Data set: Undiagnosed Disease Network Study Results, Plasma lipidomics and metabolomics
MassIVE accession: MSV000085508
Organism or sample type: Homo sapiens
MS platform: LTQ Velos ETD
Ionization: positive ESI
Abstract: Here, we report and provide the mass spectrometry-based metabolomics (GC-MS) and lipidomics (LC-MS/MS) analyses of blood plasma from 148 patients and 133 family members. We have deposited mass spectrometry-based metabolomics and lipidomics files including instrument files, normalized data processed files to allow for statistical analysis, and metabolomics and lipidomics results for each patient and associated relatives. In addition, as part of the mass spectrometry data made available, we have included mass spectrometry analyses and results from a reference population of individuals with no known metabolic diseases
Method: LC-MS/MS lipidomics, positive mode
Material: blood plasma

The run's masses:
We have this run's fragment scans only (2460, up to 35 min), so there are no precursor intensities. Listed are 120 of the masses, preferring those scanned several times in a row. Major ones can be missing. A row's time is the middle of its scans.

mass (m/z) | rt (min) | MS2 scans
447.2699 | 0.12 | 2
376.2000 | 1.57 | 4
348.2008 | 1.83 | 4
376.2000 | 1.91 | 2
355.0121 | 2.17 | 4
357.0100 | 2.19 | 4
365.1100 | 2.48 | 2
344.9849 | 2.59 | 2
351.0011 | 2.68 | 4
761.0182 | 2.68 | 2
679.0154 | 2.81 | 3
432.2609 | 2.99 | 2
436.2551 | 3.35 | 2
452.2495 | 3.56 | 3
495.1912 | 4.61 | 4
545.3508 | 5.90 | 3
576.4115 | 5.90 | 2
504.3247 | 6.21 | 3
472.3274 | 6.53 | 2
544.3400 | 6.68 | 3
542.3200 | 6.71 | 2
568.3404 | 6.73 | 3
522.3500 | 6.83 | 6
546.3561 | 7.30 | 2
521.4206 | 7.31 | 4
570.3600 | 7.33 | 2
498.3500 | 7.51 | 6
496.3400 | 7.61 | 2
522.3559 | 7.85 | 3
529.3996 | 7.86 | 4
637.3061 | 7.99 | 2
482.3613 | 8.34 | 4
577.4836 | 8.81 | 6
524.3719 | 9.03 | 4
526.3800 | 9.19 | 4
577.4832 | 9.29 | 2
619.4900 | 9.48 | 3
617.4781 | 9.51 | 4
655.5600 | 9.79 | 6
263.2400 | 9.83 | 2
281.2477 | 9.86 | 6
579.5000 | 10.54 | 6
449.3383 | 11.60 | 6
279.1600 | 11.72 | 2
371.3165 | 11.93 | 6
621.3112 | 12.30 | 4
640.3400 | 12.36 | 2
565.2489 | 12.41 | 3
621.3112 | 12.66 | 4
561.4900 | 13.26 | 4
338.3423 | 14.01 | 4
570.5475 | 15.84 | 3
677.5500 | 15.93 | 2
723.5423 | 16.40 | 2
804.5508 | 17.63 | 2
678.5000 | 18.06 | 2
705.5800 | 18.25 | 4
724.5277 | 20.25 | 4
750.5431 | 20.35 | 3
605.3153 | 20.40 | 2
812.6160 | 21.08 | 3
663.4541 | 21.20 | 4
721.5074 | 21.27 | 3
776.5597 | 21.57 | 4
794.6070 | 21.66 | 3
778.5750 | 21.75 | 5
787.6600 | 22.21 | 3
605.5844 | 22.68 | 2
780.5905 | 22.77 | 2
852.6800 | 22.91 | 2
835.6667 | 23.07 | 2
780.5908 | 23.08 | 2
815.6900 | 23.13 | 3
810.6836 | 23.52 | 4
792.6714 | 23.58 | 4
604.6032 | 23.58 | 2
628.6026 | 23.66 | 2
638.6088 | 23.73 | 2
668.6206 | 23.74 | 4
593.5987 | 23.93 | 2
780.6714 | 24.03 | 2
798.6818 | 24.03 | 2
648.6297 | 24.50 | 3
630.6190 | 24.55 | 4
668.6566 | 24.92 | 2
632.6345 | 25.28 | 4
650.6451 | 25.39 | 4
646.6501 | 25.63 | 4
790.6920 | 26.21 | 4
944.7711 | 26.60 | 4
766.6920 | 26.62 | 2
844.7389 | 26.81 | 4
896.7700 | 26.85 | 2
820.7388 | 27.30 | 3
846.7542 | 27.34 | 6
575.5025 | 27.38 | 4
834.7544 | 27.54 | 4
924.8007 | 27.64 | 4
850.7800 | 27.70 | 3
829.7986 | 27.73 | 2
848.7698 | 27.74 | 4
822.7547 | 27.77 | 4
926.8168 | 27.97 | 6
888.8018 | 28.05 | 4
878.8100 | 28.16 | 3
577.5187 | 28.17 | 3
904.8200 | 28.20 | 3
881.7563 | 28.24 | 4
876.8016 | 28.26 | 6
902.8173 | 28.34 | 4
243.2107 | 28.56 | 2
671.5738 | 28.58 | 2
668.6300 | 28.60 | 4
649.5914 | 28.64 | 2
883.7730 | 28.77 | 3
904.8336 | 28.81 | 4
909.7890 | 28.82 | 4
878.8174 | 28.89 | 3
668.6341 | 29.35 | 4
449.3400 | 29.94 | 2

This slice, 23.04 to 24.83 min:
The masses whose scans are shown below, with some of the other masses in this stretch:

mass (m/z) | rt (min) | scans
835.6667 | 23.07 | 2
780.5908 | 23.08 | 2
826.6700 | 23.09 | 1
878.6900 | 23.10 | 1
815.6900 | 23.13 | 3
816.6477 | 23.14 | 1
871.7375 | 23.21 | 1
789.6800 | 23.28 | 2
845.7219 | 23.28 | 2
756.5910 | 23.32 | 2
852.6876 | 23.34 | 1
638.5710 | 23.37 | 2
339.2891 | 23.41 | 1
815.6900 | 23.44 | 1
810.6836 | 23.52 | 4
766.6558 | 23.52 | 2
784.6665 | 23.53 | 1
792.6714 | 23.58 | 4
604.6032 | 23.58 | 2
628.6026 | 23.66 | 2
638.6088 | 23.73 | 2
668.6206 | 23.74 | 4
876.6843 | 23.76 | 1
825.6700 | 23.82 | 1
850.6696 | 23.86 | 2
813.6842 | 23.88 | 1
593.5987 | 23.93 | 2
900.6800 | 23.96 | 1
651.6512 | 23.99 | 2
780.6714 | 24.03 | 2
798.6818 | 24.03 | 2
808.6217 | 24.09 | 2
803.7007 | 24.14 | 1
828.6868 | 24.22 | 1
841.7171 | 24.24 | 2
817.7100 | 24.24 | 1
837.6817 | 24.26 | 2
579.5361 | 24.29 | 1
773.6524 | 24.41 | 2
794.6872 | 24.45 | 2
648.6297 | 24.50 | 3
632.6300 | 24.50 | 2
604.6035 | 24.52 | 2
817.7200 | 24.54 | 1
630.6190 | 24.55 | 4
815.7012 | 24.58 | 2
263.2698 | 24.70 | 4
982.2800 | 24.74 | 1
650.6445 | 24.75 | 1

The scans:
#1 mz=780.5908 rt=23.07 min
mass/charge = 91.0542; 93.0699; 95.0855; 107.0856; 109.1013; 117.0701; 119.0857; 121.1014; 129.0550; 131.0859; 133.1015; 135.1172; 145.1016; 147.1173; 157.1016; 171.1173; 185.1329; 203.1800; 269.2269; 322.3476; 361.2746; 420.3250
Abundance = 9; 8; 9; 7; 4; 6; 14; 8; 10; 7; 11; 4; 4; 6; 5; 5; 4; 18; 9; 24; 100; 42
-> Ion formula C45H83NO7P+; adduct and structure open. Class: Glycerophospholipids.
Annotated peaks:
- m/z 91.0542 C7H7+
- m/z 93.0699 C7H9+
- m/z 95.0855 C7H11+
- m/z 107.0856 C8H11+
- m/z 109.1013 C8H13+
- m/z 117.0701 C9H9+
- m/z 119.0857 C9H11+
- m/z 121.1014 C9H13+
- m/z 129.0550 C6H9O3+
- m/z 131.0859 C10H11+
- m/z 133.1015 C10H13+
- m/z 135.1172 C10H15+
- m/z 145.1016 C11H13+
- m/z 147.1173 C11H15+
- m/z 157.1016 C12H13+
- m/z 171.1173 C13H15+
- m/z 185.1329 C14H17+
- m/z 203.1800 C15H23+
- m/z 269.2269 C20H29+
- m/z 322.3476 C22H44N+
- m/z 361.2746 C23H37O3+

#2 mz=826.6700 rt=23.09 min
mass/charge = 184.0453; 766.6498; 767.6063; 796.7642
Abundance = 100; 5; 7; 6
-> Ion formula probably C48H93NO7P+. A better scan would help confirm this.

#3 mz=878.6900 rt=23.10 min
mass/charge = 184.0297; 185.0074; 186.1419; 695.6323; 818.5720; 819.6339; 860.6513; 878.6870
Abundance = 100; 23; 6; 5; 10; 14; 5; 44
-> Ion formula probably C52H95NO7P+. What was isolated is the M+2 isotope of that ion.

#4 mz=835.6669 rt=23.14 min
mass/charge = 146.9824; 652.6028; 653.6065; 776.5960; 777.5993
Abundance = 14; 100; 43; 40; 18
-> [M+Na]+ of SM 42:2;O2, C47H93N2O6P.
Annotated peaks:
- m/z 146.9824 C2H5NaO4P+
- m/z 776.5960 C44H84NNaO6P+

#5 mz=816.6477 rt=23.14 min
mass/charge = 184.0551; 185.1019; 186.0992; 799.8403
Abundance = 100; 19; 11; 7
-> Ion formula probably C46H91NO8P+. A better scan would help confirm this. Some main peaks are unassigned, so the spectrum may be mixed.

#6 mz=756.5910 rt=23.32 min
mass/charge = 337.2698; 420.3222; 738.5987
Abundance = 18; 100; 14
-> Ion formula C43H83NO7P+; adduct and structure open. Class: Glycerophospholipids.
Annotated peaks:
- m/z 420.3222 C22H47NO4P+

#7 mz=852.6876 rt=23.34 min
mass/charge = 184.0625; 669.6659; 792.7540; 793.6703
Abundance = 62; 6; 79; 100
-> Ion formula probably C50H95NO7P+. A better scan would help confirm this. Some main peaks are unassigned, so the spectrum may be mixed.

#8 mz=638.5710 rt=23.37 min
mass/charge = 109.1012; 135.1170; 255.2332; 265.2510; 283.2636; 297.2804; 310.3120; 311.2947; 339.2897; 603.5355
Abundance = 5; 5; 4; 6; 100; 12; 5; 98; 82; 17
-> Fragments are those of a diacylglycerol. Mass fits DG 18:1_18:1, C39H72O5, as [M+NH4]+. Double-bond positions are not determined.
Annotated peaks:
- m/z 109.1012 C8H13+
- m/z 135.1170 C10H15+
- m/z 255.2332 C16H31O2+
- m/z 283.2636 C18H35O2+
- m/z 297.2804 C19H37O2+
- m/z 310.3120 C20H40NO+
- m/z 311.2947 C20H39O2+
- m/z 339.2897 C21H39O3+
- m/z 603.5355 C39H71O4+

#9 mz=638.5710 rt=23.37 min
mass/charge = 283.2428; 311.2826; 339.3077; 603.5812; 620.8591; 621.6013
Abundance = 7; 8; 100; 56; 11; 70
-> Reads as inorganic or metal-containing ion.

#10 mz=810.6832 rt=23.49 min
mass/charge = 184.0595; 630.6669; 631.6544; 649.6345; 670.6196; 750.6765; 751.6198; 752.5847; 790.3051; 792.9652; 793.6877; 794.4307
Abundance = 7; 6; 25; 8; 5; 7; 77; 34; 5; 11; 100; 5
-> Ion formula probably C48H92NO8+. Some main peaks are unassigned, so the spectrum may be mixed.

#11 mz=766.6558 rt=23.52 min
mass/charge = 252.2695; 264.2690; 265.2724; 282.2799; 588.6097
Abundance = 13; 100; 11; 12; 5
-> Likely formula C46H89NO8 ([M+H-H2O]+, ion C46H88NO7+). Class: Sphingolipids.
Annotated peaks:
- m/z 252.2695 C17H34N+
- m/z 264.2690 C18H34N+
- m/z 282.2799 C18H36NO+
- m/z 588.6097 C40H78NO+

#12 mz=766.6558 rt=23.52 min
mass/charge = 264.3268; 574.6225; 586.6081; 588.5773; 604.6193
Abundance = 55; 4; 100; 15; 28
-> Likely formula C46H89NO8 ([M+H-H2O]+, ion C46H88NO7+). A better scan would help confirm this.

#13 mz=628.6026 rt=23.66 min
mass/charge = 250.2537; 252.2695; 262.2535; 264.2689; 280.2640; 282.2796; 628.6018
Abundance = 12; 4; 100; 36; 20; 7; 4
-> Cer 42:3;O2, C42H79NO3, [M+H-H2O]+; ceramide by its class-specific fragments. Sum composition; the individual chains are not resolved.
Annotated peaks:
- m/z 250.2537 C17H32N+
- m/z 252.2695 C17H34N+
- m/z 262.2535 C18H32N+
- m/z 264.2689 C18H34N+
- m/z 280.2640 C18H34NO+
- m/z 282.2796 C18H36NO+
- m/z 628.6018 precursor

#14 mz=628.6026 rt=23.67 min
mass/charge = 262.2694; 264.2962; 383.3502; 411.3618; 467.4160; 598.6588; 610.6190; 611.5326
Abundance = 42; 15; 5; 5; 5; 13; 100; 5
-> Ion formula C42H78NO2+; adduct and structure open. A better scan would help confirm this. Some main peaks are unassigned, so the spectrum may be mixed.

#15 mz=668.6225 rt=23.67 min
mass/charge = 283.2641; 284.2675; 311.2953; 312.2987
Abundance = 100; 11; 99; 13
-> Ion formula probably C41H82NO5+.
Annotated peaks:
- m/z 283.2641 C18H35O2+
- m/z 311.2953 C20H39O2+

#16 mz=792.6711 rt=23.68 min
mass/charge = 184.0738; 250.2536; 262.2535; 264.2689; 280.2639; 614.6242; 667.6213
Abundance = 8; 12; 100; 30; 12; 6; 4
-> A weak lead: HexCer 42:2;O2, C48H91NO8, [M+H-H2O]+.
Annotated peaks:
- m/z 250.2536 C17H32N+
- m/z 262.2535 C18H32N+
- m/z 264.2689 C18H34N+
- m/z 280.2639 C18H34NO+
- m/z 614.6242 C42H80NO+
- m/z 667.6213 C42H83O5+

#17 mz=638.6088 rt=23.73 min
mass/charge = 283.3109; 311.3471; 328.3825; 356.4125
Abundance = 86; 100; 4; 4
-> Ion formula probably C40H80NO4+. A better scan would help confirm this. Some main peaks are unassigned, so the spectrum may be mixed.

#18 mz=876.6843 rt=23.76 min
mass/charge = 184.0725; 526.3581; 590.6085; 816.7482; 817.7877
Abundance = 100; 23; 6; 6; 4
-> Ion formula probably C50H96NNaO7P+. Another ion of the same compound would help confirm this.

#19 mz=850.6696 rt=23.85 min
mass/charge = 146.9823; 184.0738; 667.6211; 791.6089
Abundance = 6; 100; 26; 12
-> [M+H]+ of PC O-42:5, C50H92NO7P.
Annotated peaks:
- m/z 184.0738 C5H15NO4P+

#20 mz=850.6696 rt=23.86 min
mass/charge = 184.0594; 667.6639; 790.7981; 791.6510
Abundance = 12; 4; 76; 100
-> Ion formula C50H93NO7P+; adduct and structure open. A better scan would help confirm this.

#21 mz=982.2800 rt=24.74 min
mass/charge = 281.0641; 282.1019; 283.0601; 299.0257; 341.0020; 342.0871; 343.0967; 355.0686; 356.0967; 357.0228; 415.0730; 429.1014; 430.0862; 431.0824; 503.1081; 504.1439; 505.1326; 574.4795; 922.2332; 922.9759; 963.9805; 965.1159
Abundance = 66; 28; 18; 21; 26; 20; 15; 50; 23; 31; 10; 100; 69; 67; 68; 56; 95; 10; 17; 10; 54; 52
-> Ion formula probably C43H52NO25+. A better scan would help confirm this.
Annotated peaks:
- m/z 283.0601 C16H11O5+
- m/z 299.0257 C8H11O12+
- m/z 341.0020 C12H7NO11+•
- m/z 343.0967 C22H15O4+
- m/z 355.0686 C18H13NO7+•
- m/z 356.0967 C15H18NO9+
- m/z 357.0228 C17H9O9+
- m/z 415.0730 C13H19O15+
- m/z 429.1014 C18H21O12+
- m/z 431.0824 C17H19O13+
- m/z 505.1326 C24H25O12+

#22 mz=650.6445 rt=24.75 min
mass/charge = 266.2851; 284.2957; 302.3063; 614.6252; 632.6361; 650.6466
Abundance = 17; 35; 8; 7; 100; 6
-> A weak lead: Cer 42:1;O2, C42H83NO3, [M+H]+.
Annotated peaks:
- m/z 266.2851 C18H36N+
- m/z 284.2957 C18H38NO+
- m/z 302.3063 C18H40NO2+
- m/z 614.6252 C42H80NO+
- m/z 632.6361 C42H82NO2+
- m/z 650.6466 precursor

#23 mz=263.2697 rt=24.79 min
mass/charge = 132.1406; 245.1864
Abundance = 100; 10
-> Ion formula probably C14H35N2O2+. A better scan would help confirm this. Some main peaks are unassigned, so the spectrum may be mixed.

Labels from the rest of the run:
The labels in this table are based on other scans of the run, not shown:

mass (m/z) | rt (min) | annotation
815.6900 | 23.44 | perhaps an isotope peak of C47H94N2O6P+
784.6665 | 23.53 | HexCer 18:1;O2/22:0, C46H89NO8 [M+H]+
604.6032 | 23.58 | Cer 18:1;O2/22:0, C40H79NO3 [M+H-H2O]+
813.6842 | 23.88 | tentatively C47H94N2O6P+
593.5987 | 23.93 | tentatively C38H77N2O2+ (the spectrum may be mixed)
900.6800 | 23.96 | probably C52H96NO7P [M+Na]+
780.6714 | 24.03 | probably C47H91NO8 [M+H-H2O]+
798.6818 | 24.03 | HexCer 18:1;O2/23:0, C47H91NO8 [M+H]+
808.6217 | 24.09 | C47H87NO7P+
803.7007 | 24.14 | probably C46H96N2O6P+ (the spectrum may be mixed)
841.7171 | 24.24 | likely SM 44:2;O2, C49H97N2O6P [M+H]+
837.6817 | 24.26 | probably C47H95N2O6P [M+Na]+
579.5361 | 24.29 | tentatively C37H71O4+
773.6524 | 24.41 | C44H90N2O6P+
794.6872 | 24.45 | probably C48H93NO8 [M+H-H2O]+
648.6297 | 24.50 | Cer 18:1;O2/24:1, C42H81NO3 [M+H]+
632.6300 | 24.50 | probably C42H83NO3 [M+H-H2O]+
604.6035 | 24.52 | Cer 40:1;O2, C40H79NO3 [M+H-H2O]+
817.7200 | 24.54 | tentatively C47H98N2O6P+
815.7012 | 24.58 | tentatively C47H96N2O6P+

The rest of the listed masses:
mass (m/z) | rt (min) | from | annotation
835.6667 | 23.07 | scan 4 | SM 42:2;O2, C47H93N2O6P [M+Na]+
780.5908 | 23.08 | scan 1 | C45H83NO7P+
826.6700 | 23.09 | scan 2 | tentatively C48H93NO7P+
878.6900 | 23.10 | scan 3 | perhaps an isotope peak of C52H95NO7P+
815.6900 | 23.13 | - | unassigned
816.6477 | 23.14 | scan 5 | tentatively C46H91NO8P+ (the spectrum may be mixed)
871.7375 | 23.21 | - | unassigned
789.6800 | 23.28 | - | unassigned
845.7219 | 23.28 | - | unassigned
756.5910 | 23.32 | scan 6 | C43H83NO7P+
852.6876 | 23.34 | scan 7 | tentatively C50H95NO7P+ (the spectrum may be mixed)
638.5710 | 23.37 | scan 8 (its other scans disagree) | DG 18:1_18:1, C39H72O5 [M+NH4]+
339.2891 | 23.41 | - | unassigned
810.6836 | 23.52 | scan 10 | tentatively C48H92NO8+ (the spectrum may be mixed)
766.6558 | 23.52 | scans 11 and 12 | probably C46H89NO8 [M+H-H2O]+
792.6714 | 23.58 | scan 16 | tentatively HexCer 42:2;O2, C48H91NO8 [M+H-H2O]+
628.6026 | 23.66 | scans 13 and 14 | Cer 42:3;O2, C42H79NO3 [M+H-H2O]+
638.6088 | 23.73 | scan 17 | tentatively C40H80NO4+ (the spectrum may be mixed)
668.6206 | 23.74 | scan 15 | tentatively C41H82NO5+
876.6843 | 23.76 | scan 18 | tentatively C50H96NNaO7P+
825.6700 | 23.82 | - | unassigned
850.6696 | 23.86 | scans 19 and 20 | PC O-42:5, C50H92NO7P [M+H]+
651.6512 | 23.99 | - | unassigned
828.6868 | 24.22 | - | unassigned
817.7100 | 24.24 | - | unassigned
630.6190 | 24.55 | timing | probably [M+H-H2O]+ of the molecule that gives 648.6297 (Cer 18:1;O2/24:1)
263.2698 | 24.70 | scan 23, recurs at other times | tentatively C14H35N2O2+ (the spectrum may be mixed) (perhaps background, or a peak's tail)
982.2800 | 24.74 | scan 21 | tentatively C43H52NO25+
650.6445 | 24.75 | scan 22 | tentatively Cer 42:1;O2, C42H83NO3 [M+H]+

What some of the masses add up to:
- At 24.50 min, 2 masses probably come from one molecule, Cer 18:1;O2/24:1 (C42H81NO3): 648.6297 [M+H]+ and 630.6190 [M+H-H2O]+.